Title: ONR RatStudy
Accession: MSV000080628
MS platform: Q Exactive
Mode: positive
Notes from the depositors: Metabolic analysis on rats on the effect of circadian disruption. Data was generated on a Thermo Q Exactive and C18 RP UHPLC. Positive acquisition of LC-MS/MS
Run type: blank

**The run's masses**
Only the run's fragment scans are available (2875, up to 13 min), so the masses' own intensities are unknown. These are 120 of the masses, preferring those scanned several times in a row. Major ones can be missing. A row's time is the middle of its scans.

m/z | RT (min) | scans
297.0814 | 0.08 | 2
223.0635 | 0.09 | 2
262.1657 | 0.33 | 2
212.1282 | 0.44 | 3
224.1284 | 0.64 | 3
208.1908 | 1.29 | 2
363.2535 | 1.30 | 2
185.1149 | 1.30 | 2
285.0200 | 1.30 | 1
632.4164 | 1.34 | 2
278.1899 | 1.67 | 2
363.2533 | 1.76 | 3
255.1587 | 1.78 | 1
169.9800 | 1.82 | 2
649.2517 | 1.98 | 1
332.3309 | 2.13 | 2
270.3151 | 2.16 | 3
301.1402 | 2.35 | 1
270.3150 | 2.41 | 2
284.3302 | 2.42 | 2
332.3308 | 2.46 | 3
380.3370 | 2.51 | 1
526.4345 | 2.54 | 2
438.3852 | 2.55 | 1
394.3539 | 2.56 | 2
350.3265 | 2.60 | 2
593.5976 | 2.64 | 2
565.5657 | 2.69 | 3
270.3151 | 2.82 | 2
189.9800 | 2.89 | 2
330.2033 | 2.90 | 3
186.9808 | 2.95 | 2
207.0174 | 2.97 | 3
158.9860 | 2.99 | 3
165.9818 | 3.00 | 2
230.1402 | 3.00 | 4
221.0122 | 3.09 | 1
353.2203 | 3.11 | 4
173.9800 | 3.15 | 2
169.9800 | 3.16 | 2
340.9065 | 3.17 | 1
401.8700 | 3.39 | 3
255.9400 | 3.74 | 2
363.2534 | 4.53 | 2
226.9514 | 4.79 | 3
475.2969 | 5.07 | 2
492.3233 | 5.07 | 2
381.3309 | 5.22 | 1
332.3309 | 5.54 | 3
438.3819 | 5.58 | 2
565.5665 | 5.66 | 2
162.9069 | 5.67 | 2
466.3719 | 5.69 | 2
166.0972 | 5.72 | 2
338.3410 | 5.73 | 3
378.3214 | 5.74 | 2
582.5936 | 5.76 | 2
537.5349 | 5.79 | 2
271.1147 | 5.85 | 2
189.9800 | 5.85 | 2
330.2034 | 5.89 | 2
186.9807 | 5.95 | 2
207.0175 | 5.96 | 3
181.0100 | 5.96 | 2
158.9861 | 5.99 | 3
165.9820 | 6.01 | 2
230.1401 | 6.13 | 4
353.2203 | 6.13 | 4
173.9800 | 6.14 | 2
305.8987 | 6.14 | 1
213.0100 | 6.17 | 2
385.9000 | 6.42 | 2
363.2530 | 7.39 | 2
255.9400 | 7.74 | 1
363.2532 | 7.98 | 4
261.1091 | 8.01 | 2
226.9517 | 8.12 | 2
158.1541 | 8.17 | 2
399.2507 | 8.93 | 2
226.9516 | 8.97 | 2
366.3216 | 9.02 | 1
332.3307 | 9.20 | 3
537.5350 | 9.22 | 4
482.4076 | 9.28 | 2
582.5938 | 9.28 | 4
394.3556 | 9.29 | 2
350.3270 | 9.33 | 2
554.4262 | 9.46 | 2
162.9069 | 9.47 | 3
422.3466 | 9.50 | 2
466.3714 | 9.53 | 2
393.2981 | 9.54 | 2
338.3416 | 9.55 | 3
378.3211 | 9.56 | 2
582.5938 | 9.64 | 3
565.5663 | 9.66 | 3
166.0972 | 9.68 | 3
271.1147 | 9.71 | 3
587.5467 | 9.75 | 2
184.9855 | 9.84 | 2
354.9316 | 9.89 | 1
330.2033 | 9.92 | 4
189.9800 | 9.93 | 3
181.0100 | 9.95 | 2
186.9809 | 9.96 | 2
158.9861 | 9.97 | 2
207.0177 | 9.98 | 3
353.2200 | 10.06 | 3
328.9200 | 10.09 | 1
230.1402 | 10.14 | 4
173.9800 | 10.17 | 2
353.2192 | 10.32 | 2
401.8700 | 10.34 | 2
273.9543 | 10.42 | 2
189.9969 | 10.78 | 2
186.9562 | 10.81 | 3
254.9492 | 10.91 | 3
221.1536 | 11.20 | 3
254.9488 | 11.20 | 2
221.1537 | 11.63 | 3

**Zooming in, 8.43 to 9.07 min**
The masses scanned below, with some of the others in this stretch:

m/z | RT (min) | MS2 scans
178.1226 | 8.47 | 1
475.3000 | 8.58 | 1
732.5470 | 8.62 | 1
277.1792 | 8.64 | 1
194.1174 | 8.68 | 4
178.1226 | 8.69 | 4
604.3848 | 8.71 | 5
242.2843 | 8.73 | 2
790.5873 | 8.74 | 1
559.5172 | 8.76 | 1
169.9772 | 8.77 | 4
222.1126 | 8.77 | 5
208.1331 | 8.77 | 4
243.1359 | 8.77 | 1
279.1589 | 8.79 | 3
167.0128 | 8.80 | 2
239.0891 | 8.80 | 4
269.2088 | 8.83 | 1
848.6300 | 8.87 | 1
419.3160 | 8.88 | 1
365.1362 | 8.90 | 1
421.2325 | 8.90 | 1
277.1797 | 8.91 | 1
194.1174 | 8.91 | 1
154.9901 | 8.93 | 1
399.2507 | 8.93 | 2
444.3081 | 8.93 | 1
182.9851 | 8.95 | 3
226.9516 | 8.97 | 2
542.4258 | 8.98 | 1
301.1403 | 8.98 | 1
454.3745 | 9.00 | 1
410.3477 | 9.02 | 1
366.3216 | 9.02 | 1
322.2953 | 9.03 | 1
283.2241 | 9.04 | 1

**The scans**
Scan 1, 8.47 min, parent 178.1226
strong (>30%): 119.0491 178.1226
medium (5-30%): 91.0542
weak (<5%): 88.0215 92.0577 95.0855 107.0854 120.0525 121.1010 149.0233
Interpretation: Ion formula C11H16NO+; adduct and structure open. (p = 1.00).
Peak formulas, by exact mass:
91.0542: C7H7+
119.0491: C8H7O+
178.1226: precursor

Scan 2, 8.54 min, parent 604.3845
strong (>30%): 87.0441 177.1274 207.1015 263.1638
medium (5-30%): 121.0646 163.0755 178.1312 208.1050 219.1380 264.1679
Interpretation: [M+NH4]+ of C34H50O8: Cc1cc(CCC(=O)OCCOCCOCCOC(=O)CCc2cc(C)c(O)c(C(C)(C)C)c2)cc(C(C)(C)C)c1O, or an isomer much like it. (p = 0.94).
Peak formulas, by exact mass:
87.0441: C4H7O2+
121.0646: C8H9O+
163.0755: C10H11O2+
177.1274: C12H17O+
207.1015: C12H15O3+
219.1380: C14H19O2+
263.1638: C16H23O3+
Candidates for C34H50O8 [M+NH4]+, with the chance of each:
Cc1cc(CCC(=O)OCCOCCOCCOC(=O)CCc2cc(C)c(O)c(C(C)(C)C)c2)cc(C(C)(C)C)c1O 0.43
none of these 0.57

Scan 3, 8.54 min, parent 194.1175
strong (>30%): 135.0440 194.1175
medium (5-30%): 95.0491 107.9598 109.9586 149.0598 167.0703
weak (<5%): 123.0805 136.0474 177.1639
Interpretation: Ion formula C11H16NO2+; adduct and structure open. (p = 0.92).
Peak formulas, by exact mass:
95.0491: C6H7O+
123.0805: C8H11O+
135.0440: C8H7O2+
149.0598: C9H9O2+
194.1175: precursor

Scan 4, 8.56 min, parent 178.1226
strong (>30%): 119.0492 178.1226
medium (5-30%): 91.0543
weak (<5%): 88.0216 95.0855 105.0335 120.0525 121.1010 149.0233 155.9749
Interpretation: Ion formula C11H16NO+; adduct and structure open. (p = 1.00).
Peak formulas, by exact mass:
91.0543: C7H7+
119.0492: C8H7O+
178.1226: precursor

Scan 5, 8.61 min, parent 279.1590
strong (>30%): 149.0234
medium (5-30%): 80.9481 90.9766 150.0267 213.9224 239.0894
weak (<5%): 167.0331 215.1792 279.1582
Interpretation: C16H23O4+; most likely C16H22O4 as [M+H]+. No structure assigned. (p = 0.96).
Peak formulas, by exact mass:
149.0234: C8H5O3+
279.1582: precursor

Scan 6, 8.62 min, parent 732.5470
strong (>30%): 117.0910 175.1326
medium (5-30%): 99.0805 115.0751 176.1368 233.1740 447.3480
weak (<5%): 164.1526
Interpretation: [M+NH4]+ of C36H74O13: PPG (12), CC(O)COC(C)COC(C)COC(C)COC(C)COC(C)COC(C)COC(C)COC(C)COC(C)COC(C)COC(C)CO, or an isomer much like it. (p = 0.94).
Peak formulas, by exact mass:
99.0805: C6H11O+
115.0751: C6H11O2+
117.0910: C6H13O2+
175.1326: C9H19O3+
233.1740: C12H25O4+
Candidates for C36H74O13 [M+NH4]+, with the chance of each:
PPG (12), CC(O)COC(C)COC(C)COC(C)COC(C)COC(C)COC(C)COC(C)COC(C)COC(C)COC(C)COC(C)CO 0.44
none of these 0.56

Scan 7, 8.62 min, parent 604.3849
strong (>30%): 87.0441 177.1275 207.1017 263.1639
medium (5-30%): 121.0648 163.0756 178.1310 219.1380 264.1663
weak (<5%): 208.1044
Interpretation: [M+NH4]+ of C34H50O8: Cc1cc(CCC(=O)OCCOCCOCCOC(=O)CCc2cc(C)c(O)c(C(C)(C)C)c2)cc(C(C)(C)C)c1O, or an isomer much like it. (p = 0.94).
Peak formulas, by exact mass:
87.0441: C4H7O2+
121.0648: C8H9O+
163.0756: C10H11O2+
177.1275: C12H17O+
207.1017: C12H15O3+
219.1380: C14H19O2+
263.1639: C16H23O3+
Candidates for C34H50O8 [M+NH4]+, with the chance of each:
Cc1cc(CCC(=O)OCCOCCOCCOC(=O)CCc2cc(C)c(O)c(C(C)(C)C)c2)cc(C(C)(C)C)c1O 0.43
none of these 0.57

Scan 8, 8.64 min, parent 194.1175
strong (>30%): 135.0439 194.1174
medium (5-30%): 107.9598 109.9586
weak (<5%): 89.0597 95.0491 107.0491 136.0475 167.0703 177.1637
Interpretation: Ion formula C11H16NO2+; adduct and structure open. (p = 1.00).
Peak formulas, by exact mass:
95.0491: C6H7O+
107.0491: C7H7O+
135.0439: C8H7O2+
194.1174: precursor
Candidates for C11H16NO2 [M]+, with the chance of each:
(4-carboxyphenyl)methyl-trimethylazanium, C[N+](C)(C)Cc1ccc(C(=O)O)cc1 0.09
C[N+](C)(C)CC(=O)c1ccc(O)cc1 (in silico) 0.05
none of these 0.86

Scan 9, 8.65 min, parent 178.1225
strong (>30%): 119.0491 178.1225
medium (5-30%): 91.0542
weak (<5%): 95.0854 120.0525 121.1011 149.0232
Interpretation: Ion formula C11H16NO+; adduct and structure open. (p = 1.00).
Peak formulas, by exact mass:
91.0542: C7H7+
119.0491: C8H7O+
178.1225: precursor

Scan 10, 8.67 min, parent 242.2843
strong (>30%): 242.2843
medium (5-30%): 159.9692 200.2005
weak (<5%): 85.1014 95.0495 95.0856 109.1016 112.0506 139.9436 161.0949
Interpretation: Ion formula C16H36N+; adduct and structure open.

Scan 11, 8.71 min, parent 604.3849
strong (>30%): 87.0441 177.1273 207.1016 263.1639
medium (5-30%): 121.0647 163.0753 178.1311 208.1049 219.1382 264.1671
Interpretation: [M+NH4]+ of C34H50O8: Cc1cc(CCC(=O)OCCOCCOCCOC(=O)CCc2cc(C)c(O)c(C(C)(C)C)c2)cc(C(C)(C)C)c1O, or an isomer much like it. (p = 0.94). Likely class: Benzene and substituted derivatives.
Peak formulas, by exact mass:
87.0441: C4H7O2+
121.0647: C8H9O+
163.0753: C10H11O2+
177.1273: C12H17O+
207.1016: C12H15O3+
219.1382: C14H19O2+
263.1639: C16H23O3+
Candidates for C34H50O8 [M+NH4]+, with the chance of each:
Cc1cc(CCC(=O)OCCOCCOCCOC(=O)CCc2cc(C)c(O)c(C(C)(C)C)c2)cc(C(C)(C)C)c1O 0.43
none of these 0.57

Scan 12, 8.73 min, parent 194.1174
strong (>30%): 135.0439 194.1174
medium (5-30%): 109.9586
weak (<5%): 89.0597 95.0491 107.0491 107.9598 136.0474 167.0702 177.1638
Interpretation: Ion formula C11H16NO2+; adduct and structure open. (p = 1.00).
Peak formulas, by exact mass:
95.0491: C6H7O+
107.0491: C7H7O+
135.0439: C8H7O2+
194.1174: precursor
Candidates for C11H16NO2 [M]+, with the chance of each:
(4-carboxyphenyl)methyl-trimethylazanium, C[N+](C)(C)Cc1ccc(C(=O)O)cc1 0.09
C[N+](C)(C)CC(=O)c1ccc(O)cc1 (in silico) 0.05
none of these 0.86

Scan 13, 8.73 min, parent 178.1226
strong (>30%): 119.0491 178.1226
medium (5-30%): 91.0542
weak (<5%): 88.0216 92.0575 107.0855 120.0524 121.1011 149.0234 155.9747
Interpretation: Ion formula C11H16NO+; adduct and structure open. (p = 1.00).
Peak formulas, by exact mass:
91.0542: C7H7+
119.0491: C8H7O+
178.1226: precursor

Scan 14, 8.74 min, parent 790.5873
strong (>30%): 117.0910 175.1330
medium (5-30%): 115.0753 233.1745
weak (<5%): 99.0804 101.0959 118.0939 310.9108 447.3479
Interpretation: Tentatively CC(O)COC(C)COC(C)COC(C)COC(C)COC(C)COC(C)COC(C)COC(C)COC(C)COC(C)COC(C)COC(C)CO or a related isomer (C39H80O14, [M+NH4]+). (p = 0.52). Likely class: Organooxygen compounds.
Peak formulas, by exact mass:
115.0753: C6H11O2+
117.0910: C6H13O2+
175.1330: C9H19O3+
233.1745: C12H25O4+
Candidates for C39H80O14 [M+NH4]+, with the chance of each:
CC(O)COC(C)COC(C)COC(C)COC(C)COC(C)COC(C)COC(C)COC(C)COC(C)COC(C)COC(C)COC(C)CO 0.44
none of these 0.56

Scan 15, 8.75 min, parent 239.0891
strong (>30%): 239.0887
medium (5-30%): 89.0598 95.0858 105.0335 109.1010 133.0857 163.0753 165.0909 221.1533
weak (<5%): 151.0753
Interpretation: C10H16NaO5+; most likely C10H16O5 as [M+Na]+. No structure assigned. Another ion of the same compound would help confirm this. (p = 0.77).
Peak formulas, by exact mass:
89.0598: C4H9O2+
95.0858: C7H11+
105.0335: C7H5O+
109.1010: C8H13+
133.0857: C6H13O3+
151.0753: C9H11O2+
163.0753: C10H11O2+
165.0909: C10H13O2+
239.0887: precursor

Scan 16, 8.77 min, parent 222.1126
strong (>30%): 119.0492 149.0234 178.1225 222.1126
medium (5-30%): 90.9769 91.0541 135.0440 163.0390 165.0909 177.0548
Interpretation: Ion formula C12H16NO3+; adduct and structure open. (p = 0.99).
Peak formulas, by exact mass:
91.0541: C7H7+
119.0492: C8H7O+
135.0440: C8H7O2+
149.0234: C8H5O3+
163.0390: C9H7O3+
165.0909: C10H13O2+
177.0548: C10H9O3+
178.1225: C11H16NO+
222.1126: precursor

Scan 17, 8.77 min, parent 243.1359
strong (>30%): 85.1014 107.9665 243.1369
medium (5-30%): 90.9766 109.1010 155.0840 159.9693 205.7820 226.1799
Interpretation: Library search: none. No confident formula. Small ions: 109.1010 C8H13+, 85.1014 C6H13+.

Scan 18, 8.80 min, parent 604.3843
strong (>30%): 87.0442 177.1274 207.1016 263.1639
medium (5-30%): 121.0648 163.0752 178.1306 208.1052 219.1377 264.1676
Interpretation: [M+NH4]+ of C34H50O8: Cc1cc(CCC(=O)OCCOCCOCCOC(=O)CCc2cc(C)c(O)c(C(C)(C)C)c2)cc(C(C)(C)C)c1O, or an isomer much like it. (p = 0.94). Likely class: Benzene and substituted derivatives.
Peak formulas, by exact mass:
87.0442: C4H7O2+
121.0648: C8H9O+
163.0752: C10H11O2+
177.1274: C12H17O+
207.1016: C12H15O3+
219.1377: C14H19O2+
263.1639: C16H23O3+
Candidates for C34H50O8 [M+NH4]+, with the chance of each:
Cc1cc(CCC(=O)OCCOCCOCCOC(=O)CCc2cc(C)c(O)c(C(C)(C)C)c2)cc(C(C)(C)C)c1O 0.43
none of these 0.57

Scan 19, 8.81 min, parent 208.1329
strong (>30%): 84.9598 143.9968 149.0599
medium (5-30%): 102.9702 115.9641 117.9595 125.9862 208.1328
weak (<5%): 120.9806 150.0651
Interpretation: Ion formula probably C12H18NO2+. Some main peaks are unassigned, so the spectrum may be mixed.

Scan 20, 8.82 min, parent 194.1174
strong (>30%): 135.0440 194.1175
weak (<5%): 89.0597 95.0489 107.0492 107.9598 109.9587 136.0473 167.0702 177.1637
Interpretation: Ion formula C11H16NO2+; adduct and structure open. (p = 1.00).
Peak formulas, by exact mass:
95.0489: C6H7O+
107.0492: C7H7O+
135.0440: C8H7O2+
194.1175: precursor
Candidates for C11H16NO2 [M]+, with the chance of each:
(4-carboxyphenyl)methyl-trimethylazanium, C[N+](C)(C)Cc1ccc(C(=O)O)cc1 0.09
C[N+](C)(C)CC(=O)c1ccc(O)cc1 (in silico) 0.05
none of these 0.86

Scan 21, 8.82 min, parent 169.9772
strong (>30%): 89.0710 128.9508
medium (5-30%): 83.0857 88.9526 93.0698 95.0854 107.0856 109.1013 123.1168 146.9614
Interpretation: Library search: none. No confident formula.

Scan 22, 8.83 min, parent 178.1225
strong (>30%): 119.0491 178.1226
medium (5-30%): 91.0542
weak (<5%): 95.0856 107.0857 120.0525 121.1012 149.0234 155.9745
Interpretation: Ion formula C11H16NO+; adduct and structure open. (p = 1.00).
Peak formulas, by exact mass:
91.0542: C7H7+
119.0491: C8H7O+
121.1012: C9H13+
178.1226: precursor

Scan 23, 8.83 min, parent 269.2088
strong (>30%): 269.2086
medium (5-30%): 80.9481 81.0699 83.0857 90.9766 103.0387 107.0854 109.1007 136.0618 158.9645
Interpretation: Likely inorganic or metal-containing ion. This scan alone may not settle the call. (p = 0.78)

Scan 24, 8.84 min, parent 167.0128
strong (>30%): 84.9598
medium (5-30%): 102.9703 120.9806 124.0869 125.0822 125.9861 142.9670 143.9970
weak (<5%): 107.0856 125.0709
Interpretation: Probably not a sample metabolite as such: calcium adduct ion, CaC5H7N2O2+. (p = 0.86)

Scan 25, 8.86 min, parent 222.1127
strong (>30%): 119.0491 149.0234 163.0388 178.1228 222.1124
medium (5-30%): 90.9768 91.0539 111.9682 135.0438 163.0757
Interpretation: Ion formula C12H16NO3+; adduct and structure open. (p = 0.99).
Peak formulas, by exact mass:
91.0539: C7H7+
119.0491: C8H7O+
135.0438: C8H7O2+
149.0234: C8H5O3+
163.0388: C9H7O3+
163.0757: C10H11O2+
178.1228: C11H16NO+
222.1124: precursor

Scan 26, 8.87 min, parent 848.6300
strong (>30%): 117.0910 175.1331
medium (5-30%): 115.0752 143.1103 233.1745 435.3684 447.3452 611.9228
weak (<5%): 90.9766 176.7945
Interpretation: Tentatively CC(O)COC(C)COC(C)COC(C)COC(C)COC(C)COC(C)COC(C)COC(C)COC(C)COC(C)COC(C)COC(C)COC(C)CO or a related isomer (C42H86O15, [M+NH4]+). (p = 0.52). Likely class: Organooxygen compounds.
Peak formulas, by exact mass:
115.0752: C6H11O2+
117.0910: C6H13O2+
175.1331: C9H19O3+
233.1745: C12H25O4+
435.3684: C24H51O6+
447.3452: C28H47O4+
Candidates for C42H86O15 [M+NH4]+, with the chance of each:
CC(O)COC(C)COC(C)COC(C)COC(C)COC(C)COC(C)COC(C)COC(C)COC(C)COC(C)COC(C)COC(C)COC(C)CO 0.44
none of these 0.56

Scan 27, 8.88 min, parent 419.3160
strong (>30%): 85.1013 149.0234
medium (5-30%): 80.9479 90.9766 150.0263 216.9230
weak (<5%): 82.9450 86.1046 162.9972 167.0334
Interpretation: C26H43O4+; most likely C26H42O4 as [M+H]+. No structure assigned. This scan alone may not settle the call. (p = 0.85).
Peak formulas, by exact mass:
85.1013: C6H13+
149.0234: C8H5O3+

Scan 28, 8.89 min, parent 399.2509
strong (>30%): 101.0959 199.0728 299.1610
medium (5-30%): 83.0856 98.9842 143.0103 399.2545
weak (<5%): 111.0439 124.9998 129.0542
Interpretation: Level 3: C18H39O7P | [M+H]+ | Tri(butoxyethyl)phosphate or isomer | O(CCOCCCC)P(=O)(OCCOCCCC)OCCOCCCC.
Peak formulas, by exact mass:
83.0856: C6H11+
98.9842: H4O4P+
101.0959: C6H13O+
124.9998: C2H6O4P+
143.0103: C2H8O5P+
199.0728: C6H16O5P+
299.1610: C12H28O6P+
399.2545: precursor

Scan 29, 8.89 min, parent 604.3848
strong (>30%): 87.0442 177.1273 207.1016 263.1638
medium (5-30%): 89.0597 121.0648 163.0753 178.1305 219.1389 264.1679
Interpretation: [M+NH4]+ of C34H50O8: Cc1cc(CCC(=O)OCCOCCOCCOC(=O)CCc2cc(C)c(O)c(C(C)(C)C)c2)cc(C(C)(C)C)c1O, or an isomer much like it. (p = 0.94).
Peak formulas, by exact mass:
87.0442: C4H7O2+
121.0648: C8H9O+
163.0753: C10H11O2+
177.1273: C12H17O+
207.1016: C12H15O3+
219.1389: C14H19O2+
263.1638: C16H23O3+
Candidates for C34H50O8 [M+NH4]+, with the chance of each:
Cc1cc(CCC(=O)OCCOCCOCCOC(=O)CCc2cc(C)c(O)c(C(C)(C)C)c2)cc(C(C)(C)C)c1O 0.43
none of these 0.57

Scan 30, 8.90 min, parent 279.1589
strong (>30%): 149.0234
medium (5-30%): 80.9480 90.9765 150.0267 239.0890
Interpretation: C16H23O4+; most likely C16H22O4 as [M+H]+. No structure assigned. This scan alone may not settle the call. (p = 0.81).
Peak formulas, by exact mass:
149.0234: C8H5O3+
Candidates for C16H22O4 [M+H]+, with the chance of each:
Octyl hydrogen phthalate, CCCCCCCCOC(=O)c1ccccc1C(=O)O 0.16
Dibutyl phthalate, CCCCOC(=O)c1ccccc1C(=O)OCCCC 0.05
Diisobutyl phthalate, CC(C)COC(=O)c1ccccc1C(=O)OCC(C)C 0.04
none of these 0.75

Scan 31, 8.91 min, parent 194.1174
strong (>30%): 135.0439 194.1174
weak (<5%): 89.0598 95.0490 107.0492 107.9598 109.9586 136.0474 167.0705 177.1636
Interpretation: Ion formula C11H16NO2+; adduct and structure open. (p = 1.00).
Peak formulas, by exact mass:
95.0490: C6H7O+
107.0492: C7H7O+
135.0439: C8H7O2+
194.1174: precursor
Candidates for C11H16NO2 [M]+, with the chance of each:
(4-carboxyphenyl)methyl-trimethylazanium, C[N+](C)(C)Cc1ccc(C(=O)O)cc1 0.09
C[N+](C)(C)CC(=O)c1ccc(O)cc1 (in silico) 0.05
none of these 0.86

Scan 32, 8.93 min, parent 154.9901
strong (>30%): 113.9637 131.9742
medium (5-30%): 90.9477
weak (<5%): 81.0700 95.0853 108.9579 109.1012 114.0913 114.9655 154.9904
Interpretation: Probably not a sample metabolite as such: iron adduct ion, FeC4H7N2O+. (p = 0.92)

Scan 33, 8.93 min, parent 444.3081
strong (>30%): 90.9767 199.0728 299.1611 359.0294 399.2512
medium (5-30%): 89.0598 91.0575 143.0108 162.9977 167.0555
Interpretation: C20H47NO7P+; most likely C20H43O7P as [M+NH4]+. No structure assigned. (p = 0.77).
Peak formulas, by exact mass:
89.0598: C4H9O2+
143.0108: C2H8O5P+
199.0728: C6H16O5P+
299.1611: C12H28O6P+
399.2512: C18H40O7P+
Candidates for C20H43O7P [M+NH4]+, with the chance of each:
CCCCCCOCCOP(=O)(OCCOCCCC)OCCOCCCC (in silico) 0.10
none of these 0.90

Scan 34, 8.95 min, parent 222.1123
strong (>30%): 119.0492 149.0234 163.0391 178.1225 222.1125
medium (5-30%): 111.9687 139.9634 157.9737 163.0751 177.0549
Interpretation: Ion formula C12H16NO3+; adduct and structure open. (p = 0.99).
Peak formulas, by exact mass:
119.0492: C8H7O+
149.0234: C8H5O3+
163.0391: C9H7O3+
163.0751: C10H11O2+
177.0549: C10H9O3+
178.1225: C11H16NO+
222.1125: precursor

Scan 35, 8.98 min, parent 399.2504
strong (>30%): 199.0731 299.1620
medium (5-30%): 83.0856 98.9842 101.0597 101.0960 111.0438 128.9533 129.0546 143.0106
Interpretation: C18H39O7P, [M+H]+: Tri(butoxyethyl)phosphate or an isomer (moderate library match). CCCCOCCOP(=O)(OCCOCCCC)OCCOCCCC.
Peak formulas, by exact mass:
83.0856: C6H11+
98.9842: H4O4P+
101.0960: C6H13O+
143.0106: C2H8O5P+
199.0731: C6H16O5P+
299.1620: C12H28O6P+

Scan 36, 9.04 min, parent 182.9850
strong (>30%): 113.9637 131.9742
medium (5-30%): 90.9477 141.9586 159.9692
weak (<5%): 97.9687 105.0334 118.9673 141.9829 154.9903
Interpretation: Likely inorganic or metal-containing ion. (p = 0.80)

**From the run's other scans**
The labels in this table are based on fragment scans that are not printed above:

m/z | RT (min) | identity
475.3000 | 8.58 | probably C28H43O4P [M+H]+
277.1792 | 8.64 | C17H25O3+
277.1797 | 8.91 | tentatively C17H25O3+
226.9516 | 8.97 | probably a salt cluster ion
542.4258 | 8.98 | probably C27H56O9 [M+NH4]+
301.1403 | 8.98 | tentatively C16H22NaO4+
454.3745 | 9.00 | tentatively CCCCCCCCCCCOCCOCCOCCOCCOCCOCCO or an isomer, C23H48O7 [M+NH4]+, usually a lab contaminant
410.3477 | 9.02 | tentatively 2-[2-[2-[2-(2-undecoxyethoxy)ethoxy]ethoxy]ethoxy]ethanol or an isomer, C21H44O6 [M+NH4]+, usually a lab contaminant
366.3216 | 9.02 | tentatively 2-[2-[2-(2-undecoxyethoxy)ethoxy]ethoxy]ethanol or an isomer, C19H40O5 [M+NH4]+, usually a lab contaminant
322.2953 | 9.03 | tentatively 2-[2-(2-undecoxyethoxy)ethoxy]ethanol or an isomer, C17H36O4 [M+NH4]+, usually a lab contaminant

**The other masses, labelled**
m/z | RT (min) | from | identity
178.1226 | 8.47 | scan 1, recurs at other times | C11H16NO+ (perhaps background, or a peak's tail)
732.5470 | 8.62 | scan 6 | PPG (12) or an isomer, C36H74O13 [M+NH4]+, usually a lab contaminant
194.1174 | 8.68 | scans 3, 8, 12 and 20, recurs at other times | C11H16NO2+ (perhaps background, or a peak's tail)
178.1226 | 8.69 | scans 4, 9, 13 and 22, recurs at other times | C11H16NO+ (perhaps background, or a peak's tail)
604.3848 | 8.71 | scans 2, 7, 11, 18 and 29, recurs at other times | Cc1cc(CCC(=O)OCCOCCOCCOC(=O)CCc2cc(C)c(O)c(C(C)(C)C)c2)cc(C(C)(C)C)c1O or an isomer, C34H50O8 [M+NH4]+, usually a lab contaminant (perhaps background, or a peak's tail)
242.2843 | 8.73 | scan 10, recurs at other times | probably C16H36N+ (perhaps background, or a peak's tail)
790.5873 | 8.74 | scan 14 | tentatively CC(O)COC(C)COC(C)COC(C)COC(C)COC(C)COC(C)COC(C)COC(C)COC(C)COC(C)COC(C)COC(C)CO or an isomer, C39H80O14 [M+NH4]+, usually a lab contaminant
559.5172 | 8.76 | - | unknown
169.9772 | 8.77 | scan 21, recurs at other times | unknown (perhaps background, or a peak's tail)
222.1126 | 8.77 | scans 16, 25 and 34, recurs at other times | C12H16NO3+ (perhaps background, or a peak's tail)
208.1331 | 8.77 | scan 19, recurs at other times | tentatively C12H18NO2+ (the spectrum may be mixed) (perhaps background, or a peak's tail)
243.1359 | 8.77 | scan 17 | unknown
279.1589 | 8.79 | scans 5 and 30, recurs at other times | probably C16H22O4 [M+H]+ (perhaps background, or a peak's tail)
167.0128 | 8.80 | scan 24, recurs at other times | probably a calcium adduct ion (perhaps background, or a peak's tail)
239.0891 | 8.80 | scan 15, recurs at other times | probably C10H16O5 [M+Na]+ (perhaps background, or a peak's tail)
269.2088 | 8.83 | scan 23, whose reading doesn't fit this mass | unknown
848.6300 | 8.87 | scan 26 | tentatively CC(O)COC(C)COC(C)COC(C)COC(C)COC(C)COC(C)COC(C)COC(C)COC(C)COC(C)COC(C)COC(C)COC(C)CO or an isomer, C42H86O15 [M+NH4]+, usually a lab contaminant
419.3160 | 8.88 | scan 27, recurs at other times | probably C26H42O4 [M+H]+ (perhaps background, or a peak's tail)
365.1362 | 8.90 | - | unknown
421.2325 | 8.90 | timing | probably [M+Na]+ of the molecule that gives 399.2507 (tentatively Tri(butoxyethyl)phosphate or an isomer), usually a lab contaminant
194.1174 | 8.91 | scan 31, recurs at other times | C11H16NO2+ (perhaps background, or a peak's tail)
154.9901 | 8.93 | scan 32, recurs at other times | probably an iron adduct ion (perhaps background, or a peak's tail)
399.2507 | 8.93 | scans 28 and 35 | tentatively Tri(butoxyethyl)phosphate or an isomer, C18H39O7P [M+H]+, usually a lab contaminant
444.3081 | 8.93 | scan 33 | probably C20H43O7P [M+NH4]+
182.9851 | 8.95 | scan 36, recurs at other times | probably an inorganic or metal-containing ion (perhaps background, or a peak's tail)
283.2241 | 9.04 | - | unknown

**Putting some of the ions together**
- At 8.93 min, 2 masses probably come from one molecule, tentatively Tri(butoxyethyl)phosphate or an isomer (C18H39O7P), usually a lab contaminant: 399.2507 [M+H]+ and 421.2325 [M+Na]+.